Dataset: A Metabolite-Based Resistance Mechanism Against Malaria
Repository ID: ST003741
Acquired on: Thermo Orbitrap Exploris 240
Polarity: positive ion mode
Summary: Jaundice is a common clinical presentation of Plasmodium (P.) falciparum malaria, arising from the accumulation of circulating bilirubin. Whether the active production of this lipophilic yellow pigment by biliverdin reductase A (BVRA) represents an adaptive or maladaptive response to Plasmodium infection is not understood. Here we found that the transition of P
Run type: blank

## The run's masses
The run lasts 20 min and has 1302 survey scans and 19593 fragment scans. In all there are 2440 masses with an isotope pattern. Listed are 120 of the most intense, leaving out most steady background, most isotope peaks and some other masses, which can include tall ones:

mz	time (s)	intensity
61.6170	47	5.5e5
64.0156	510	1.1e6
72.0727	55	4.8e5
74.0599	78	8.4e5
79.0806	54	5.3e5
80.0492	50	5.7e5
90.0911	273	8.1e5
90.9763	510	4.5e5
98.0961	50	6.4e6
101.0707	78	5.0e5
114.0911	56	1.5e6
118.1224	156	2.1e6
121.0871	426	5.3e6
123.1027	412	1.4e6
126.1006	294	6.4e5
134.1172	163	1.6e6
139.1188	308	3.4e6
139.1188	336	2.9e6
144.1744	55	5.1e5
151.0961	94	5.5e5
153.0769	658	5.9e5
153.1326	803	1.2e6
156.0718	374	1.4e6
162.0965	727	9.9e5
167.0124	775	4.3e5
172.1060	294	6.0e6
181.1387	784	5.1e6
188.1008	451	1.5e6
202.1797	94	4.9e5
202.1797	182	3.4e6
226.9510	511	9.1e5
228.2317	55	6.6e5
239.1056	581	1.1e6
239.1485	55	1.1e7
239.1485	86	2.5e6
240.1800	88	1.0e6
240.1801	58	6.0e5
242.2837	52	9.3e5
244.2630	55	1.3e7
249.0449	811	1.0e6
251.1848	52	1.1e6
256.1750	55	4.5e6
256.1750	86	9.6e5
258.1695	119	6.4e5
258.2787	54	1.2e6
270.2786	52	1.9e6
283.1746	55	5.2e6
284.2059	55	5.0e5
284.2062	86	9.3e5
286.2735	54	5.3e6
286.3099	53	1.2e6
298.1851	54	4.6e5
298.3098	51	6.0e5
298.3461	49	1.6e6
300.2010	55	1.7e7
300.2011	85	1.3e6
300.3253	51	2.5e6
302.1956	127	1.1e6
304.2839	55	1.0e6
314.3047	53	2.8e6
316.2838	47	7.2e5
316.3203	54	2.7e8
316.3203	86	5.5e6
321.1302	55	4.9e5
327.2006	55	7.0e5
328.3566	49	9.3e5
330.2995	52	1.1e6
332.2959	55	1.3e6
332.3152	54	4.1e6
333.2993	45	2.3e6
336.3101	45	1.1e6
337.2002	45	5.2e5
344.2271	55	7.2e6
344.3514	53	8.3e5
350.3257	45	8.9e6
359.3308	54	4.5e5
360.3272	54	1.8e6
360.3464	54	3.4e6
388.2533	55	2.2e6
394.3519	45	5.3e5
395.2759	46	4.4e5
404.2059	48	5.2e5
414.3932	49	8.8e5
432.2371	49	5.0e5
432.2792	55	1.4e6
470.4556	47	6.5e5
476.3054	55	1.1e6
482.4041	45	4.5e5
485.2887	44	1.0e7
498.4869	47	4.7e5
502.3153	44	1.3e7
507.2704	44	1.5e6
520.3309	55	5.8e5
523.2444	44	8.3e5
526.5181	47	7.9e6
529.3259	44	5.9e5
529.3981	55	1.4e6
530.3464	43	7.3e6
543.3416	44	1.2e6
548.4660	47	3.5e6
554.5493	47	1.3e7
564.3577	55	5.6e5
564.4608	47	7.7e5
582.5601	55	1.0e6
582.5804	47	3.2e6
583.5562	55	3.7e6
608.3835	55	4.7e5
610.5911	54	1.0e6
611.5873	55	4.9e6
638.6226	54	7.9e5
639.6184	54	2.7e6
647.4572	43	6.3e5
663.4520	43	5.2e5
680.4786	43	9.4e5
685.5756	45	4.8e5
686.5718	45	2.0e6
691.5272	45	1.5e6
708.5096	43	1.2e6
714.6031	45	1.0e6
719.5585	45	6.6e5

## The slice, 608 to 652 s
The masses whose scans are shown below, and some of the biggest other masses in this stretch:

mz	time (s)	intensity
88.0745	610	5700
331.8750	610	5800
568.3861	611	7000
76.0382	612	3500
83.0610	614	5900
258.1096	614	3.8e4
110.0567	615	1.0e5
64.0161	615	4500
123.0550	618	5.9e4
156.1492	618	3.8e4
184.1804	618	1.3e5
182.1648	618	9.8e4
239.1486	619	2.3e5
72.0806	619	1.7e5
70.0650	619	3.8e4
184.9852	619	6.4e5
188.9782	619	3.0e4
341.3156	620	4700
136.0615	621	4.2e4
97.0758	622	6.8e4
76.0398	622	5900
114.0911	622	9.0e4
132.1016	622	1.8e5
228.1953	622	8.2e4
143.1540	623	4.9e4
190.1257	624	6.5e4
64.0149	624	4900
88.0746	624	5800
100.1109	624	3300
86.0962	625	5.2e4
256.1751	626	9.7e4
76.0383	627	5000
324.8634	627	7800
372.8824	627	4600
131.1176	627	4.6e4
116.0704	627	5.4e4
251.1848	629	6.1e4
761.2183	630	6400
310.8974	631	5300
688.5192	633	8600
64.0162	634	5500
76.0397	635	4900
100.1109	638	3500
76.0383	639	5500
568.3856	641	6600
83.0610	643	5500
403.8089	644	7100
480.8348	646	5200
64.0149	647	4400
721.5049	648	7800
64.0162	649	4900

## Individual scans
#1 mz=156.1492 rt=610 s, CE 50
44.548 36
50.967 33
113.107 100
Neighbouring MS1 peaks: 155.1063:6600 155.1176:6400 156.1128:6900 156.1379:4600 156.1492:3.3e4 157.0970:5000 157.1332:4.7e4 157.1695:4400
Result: Ion C8H18N3+, likely [M+H]+ of C8H17N3; structure open. A better scan would help confirm this.
Peak assignments: 113.107 C6H13N2+ (loss of C2H5N)
Possible structures for C8H17N3 [M+H]+ (probability): 34% 1-Ethyl-3-(3-dimethylaminopropyl)carbodiimide, CCN=C=NCCCN(C)C; 66% none of these

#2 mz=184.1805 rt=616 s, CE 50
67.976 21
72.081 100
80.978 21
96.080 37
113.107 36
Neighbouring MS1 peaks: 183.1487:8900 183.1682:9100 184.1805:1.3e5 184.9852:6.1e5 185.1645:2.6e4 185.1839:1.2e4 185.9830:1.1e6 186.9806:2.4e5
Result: Ion C10H22N3+, likely [M+H]+ of C10H21N3; structure open.
Peak assignments: 72.081 C4H10N+; 96.080 C6H10N+ (loss of C4H12N2); 113.107 C6H13N2+ (loss of C4H9N)

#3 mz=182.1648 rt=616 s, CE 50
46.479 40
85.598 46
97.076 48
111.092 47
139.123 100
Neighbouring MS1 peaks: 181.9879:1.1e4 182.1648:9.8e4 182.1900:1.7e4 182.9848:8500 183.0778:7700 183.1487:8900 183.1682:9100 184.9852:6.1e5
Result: Composition C10H20N3+; not identified further.
Peak assignments: 97.076 C5H9N2+ (loss of C5H11N); 111.092 C6H11N2+ (loss of C4H9N); 139.123 C8H15N2+ (loss of C2H5N)

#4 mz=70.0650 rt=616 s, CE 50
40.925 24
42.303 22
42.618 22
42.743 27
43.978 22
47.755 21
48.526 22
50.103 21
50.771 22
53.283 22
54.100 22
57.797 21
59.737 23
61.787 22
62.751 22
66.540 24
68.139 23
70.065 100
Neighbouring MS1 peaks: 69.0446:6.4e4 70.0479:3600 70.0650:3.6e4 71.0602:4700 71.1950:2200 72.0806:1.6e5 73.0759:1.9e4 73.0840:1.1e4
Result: Composition C4H8N+; not identified further. Possibly formed in the source. Some main peaks are unassigned, so the spectrum may be mixed.

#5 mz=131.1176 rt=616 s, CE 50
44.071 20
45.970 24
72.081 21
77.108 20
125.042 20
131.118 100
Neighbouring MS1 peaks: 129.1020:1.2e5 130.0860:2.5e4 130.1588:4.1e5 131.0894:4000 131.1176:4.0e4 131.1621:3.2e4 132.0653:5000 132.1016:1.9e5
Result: Composition C6H15N2O+; not identified further. A better scan would help confirm this. The spectrum may be mixed.

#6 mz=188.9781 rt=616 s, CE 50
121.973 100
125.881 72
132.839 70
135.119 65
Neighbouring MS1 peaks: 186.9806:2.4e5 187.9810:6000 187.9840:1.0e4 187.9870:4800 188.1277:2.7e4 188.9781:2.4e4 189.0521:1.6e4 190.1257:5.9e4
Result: Reads as inorganic or metal-containing ion. The spectrum may be mixed.

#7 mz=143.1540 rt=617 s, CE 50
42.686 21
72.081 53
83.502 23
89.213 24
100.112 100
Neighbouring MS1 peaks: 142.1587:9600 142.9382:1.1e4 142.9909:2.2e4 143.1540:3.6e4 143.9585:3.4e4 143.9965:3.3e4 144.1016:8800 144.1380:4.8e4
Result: Composition C8H19N2+; not identified further. The spectrum may be mixed.
Peak assignments: 72.081 C4H10N+ (loss of C4H9N); 100.112 C6H14N+ (loss of C2H5N)

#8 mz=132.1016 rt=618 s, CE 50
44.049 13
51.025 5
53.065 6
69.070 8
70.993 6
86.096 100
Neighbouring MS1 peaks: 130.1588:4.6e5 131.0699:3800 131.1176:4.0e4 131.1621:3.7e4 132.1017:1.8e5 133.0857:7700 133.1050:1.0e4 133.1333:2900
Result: [M+H]+ of C6H13NO2; probably Leucine, CC(C)CC(N)C(=O)O or a near isomer. Likely class: Carboxylic acids and derivatives.
Peak assignments: 44.049 C2H6N+ (loss of C4H8O2); 69.070 C5H9+ (loss of CH5NO2); 86.096 C5H12N+ (loss of CH2O2)

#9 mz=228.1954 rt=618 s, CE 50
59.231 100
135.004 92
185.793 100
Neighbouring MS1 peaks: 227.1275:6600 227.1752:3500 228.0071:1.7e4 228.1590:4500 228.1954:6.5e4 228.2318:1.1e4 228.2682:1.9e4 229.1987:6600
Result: Composition C13H26NO2+; not identified further. A better scan would help confirm this. Some main peaks are unassigned, so the spectrum may be mixed.

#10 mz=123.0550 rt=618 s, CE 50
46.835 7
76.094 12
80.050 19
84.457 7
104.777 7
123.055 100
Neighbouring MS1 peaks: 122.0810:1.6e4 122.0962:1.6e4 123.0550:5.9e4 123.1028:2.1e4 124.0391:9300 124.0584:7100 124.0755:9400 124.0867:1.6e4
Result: Composition C6H7N2O+; not identified further. A better scan would help confirm this.

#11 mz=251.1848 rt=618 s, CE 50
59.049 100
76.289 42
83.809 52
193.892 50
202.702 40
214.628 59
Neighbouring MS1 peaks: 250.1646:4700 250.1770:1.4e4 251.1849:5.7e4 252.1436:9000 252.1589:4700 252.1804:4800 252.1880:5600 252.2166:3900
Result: Ion formula probably C12H27O5+. A better scan would help confirm this. Some main peaks are unassigned, so the spectrum may be mixed.

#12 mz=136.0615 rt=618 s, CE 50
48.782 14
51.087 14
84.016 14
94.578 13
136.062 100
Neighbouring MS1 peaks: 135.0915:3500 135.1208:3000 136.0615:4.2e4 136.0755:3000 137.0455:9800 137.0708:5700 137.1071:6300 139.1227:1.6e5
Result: Composition C5H6N5+; not identified further. A better scan would help confirm this.

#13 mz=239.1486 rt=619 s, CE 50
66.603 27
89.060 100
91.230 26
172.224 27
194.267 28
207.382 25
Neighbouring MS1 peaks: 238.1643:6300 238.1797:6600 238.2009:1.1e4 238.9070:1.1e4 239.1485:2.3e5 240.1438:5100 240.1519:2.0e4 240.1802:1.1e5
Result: Composition C10H23O6+; not identified further. A better scan would help confirm this. Some main peaks are unassigned, so the spectrum may be mixed.

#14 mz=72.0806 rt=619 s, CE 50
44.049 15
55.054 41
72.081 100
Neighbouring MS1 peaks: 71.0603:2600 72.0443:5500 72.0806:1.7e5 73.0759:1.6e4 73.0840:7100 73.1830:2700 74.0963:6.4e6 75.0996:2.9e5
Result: Ion C4H10N+, likely [M+H]+ of C4H9N; structure open.
Peak assignments: 44.049 C2H6N+ (loss of C2H4); 55.054 C4H7+ (loss of NH3); 72.081 C4H10N+ precursor
Possible structures (probability): 22% Pyrrolidine, C1CCNC1 as [M+H]+; 3% 1-aminobutan-2-ol, CCC(O)CN as [M+H-H2O]+; 75% none of these

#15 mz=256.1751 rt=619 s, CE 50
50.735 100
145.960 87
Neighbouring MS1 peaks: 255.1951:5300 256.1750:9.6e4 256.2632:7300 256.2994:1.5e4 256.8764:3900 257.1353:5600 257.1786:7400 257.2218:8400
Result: Ion formula probably C10H26NO6+. This ion alone may not settle the call. Some main peaks are unassigned, so the spectrum may be mixed.

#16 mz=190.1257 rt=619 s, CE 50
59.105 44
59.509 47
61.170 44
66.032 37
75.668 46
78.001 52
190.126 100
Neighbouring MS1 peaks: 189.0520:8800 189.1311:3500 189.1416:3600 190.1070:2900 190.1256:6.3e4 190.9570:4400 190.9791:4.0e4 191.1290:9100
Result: Composition C9H20NOS+; not identified further. A better scan would help confirm this. Some main peaks are unassigned, so the spectrum may be mixed.

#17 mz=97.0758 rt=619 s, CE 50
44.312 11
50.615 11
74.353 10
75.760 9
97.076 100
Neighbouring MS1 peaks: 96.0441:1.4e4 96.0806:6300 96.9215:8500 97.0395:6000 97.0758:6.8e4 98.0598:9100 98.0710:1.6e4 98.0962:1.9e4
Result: Composition C5H9N2+; not identified further. A better scan would help confirm this.

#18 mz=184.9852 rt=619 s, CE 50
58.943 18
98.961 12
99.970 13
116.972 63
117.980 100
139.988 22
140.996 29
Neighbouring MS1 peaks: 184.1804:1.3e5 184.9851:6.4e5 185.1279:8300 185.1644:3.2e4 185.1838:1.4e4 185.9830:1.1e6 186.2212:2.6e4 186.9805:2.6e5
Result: Reads as inorganic or metal-containing ion.

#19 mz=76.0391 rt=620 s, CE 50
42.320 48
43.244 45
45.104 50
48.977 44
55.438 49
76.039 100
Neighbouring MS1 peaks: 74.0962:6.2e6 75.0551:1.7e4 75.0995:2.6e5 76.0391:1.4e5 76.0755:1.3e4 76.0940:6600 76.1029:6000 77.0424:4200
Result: Ion formula probably C2H6NO2+. A better scan would help confirm this. Some main peaks are unassigned, so the spectrum may be mixed.

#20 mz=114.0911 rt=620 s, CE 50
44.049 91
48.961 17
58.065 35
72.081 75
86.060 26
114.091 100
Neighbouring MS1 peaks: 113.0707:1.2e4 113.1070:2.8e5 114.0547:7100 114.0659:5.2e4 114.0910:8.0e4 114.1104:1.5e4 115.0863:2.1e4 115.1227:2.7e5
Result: Ion C6H12NO+, likely [M+H]+ of C6H11NO; structure open. The spectrum may be mixed.
Peak assignments: 44.049 C2H6N+ (loss of C4H6O); 58.065 C3H8N+ (loss of C3H4O); 72.081 C4H10N+ (loss of C2H2O); 86.060 C4H8NO+ (loss of C2H4); 114.091 C6H12NO+ precursor

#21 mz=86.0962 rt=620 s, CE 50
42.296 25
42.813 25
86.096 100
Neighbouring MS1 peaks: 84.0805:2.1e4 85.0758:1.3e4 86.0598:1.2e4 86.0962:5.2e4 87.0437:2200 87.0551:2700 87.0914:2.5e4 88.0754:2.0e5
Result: Composition C5H12N+; not identified further. A better scan would help confirm this.

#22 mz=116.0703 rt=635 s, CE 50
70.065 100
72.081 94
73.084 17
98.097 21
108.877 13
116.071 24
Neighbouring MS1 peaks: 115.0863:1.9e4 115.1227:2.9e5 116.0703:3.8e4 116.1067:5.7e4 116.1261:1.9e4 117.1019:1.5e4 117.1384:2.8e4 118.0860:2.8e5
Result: Ion C5H10NO2+, likely [M+H]+ of C5H9NO2; structure open. The spectrum may be mixed.
Peak assignments: 70.065 C4H8N+ (loss of CH2O2); 72.081 C4H10N+ (loss of CO2); 116.071 C5H10NO2+ precursor

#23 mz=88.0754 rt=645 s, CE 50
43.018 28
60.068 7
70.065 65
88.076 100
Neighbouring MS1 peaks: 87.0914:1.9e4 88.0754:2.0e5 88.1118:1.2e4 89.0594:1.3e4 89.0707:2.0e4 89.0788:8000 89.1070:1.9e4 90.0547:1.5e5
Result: Ion C4H10NO+, likely [M+H]+ of C4H9NO; structure open.
Peak assignments: 43.018 C2H3O+ (loss of C2H7N); 70.065 C4H8N+ (loss of H2O); 88.076 C4H10NO+ precursor

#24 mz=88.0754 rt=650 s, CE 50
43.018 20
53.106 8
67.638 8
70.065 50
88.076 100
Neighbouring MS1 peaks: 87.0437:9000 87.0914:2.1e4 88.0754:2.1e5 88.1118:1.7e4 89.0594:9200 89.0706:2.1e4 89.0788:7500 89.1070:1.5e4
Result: Ion C4H10NO+, likely [M+H]+ of C4H9NO; structure open.
Peak assignments: 43.018 C2H3O+ (loss of C2H7N); 70.065 C4H8N+ (loss of H2O); 88.076 C4H10NO+ precursor
Possible structures for C4H9NO [M+H]+ (probability): 24% Dimethylacetamide, CC(=O)N(C)C; 7% 3-aminobutan-2-one, CC(=O)C(C)N; 4% pyrrolidin-3-ol, OC1CCNC1; 3% 2-(1-Aziridinyl)ethanol, OCCN1CC1; 62% none of these

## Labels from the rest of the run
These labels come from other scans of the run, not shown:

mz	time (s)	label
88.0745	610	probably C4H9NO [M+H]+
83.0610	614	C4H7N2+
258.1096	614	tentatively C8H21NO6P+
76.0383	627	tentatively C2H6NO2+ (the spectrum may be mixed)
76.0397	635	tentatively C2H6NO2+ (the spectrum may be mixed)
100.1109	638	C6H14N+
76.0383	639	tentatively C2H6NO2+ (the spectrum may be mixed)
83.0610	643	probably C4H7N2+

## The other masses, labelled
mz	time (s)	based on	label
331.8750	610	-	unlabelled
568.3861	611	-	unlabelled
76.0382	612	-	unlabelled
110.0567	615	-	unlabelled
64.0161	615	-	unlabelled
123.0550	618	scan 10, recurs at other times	probably C6H7N2O+ (perhaps background, or a peak's tail)
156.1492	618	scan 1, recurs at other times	probably C8H17N3 [M+H]+ (perhaps background, or a peak's tail)
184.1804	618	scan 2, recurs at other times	probably C10H21N3 [M+H]+ (perhaps background, or a peak's tail)
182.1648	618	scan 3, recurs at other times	C10H20N3+ (perhaps background, or a peak's tail)
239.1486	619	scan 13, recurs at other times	probably C10H23O6+ (the spectrum may be mixed) (perhaps background, or a peak's tail)
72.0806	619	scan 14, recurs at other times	probably C4H9N [M+H]+ (perhaps background, or a peak's tail)
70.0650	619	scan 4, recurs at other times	probably C4H8N+ (the spectrum may be mixed) (perhaps background, or a peak's tail)
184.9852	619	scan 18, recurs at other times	probably an inorganic or metal-containing ion (perhaps background, or a peak's tail)
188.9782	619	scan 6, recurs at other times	probably an inorganic or metal-containing ion (perhaps background, or a peak's tail)
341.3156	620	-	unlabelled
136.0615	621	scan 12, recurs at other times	probably C5H6N5+ (perhaps background, or a peak's tail)
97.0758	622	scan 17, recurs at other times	probably C5H9N2+ (perhaps background, or a peak's tail)
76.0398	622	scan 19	tentatively C2H6NO2+ (the spectrum may be mixed)
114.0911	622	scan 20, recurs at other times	probably C6H11NO [M+H]+ (the spectrum may be mixed) (perhaps background, or a peak's tail)
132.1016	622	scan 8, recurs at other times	likely Leucine or an isomer, C6H13NO2 [M+H]+ (perhaps background, or a peak's tail)
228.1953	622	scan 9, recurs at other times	probably C13H26NO2+ (the spectrum may be mixed) (perhaps background, or a peak's tail)
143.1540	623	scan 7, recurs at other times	C8H19N2+ (the spectrum may be mixed) (perhaps background, or a peak's tail)
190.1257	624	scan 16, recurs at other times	probably C9H20NOS+ (the spectrum may be mixed) (perhaps background, or a peak's tail)
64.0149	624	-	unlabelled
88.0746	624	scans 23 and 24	probably C4H9NO [M+H]+
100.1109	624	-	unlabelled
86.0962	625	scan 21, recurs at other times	probably C5H12N+ (perhaps background, or a peak's tail)
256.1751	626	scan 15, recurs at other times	tentatively C10H26NO6+ (the spectrum may be mixed) (perhaps background, or a peak's tail)
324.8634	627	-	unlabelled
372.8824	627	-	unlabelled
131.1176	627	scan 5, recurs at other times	probably C6H15N2O+ (the spectrum may be mixed) (perhaps background, or a peak's tail)
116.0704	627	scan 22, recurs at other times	probably C5H9NO2 [M+H]+ (the spectrum may be mixed) (perhaps background, or a peak's tail)
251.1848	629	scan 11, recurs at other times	tentatively C12H27O5+ (the spectrum may be mixed) (perhaps background, or a peak's tail)
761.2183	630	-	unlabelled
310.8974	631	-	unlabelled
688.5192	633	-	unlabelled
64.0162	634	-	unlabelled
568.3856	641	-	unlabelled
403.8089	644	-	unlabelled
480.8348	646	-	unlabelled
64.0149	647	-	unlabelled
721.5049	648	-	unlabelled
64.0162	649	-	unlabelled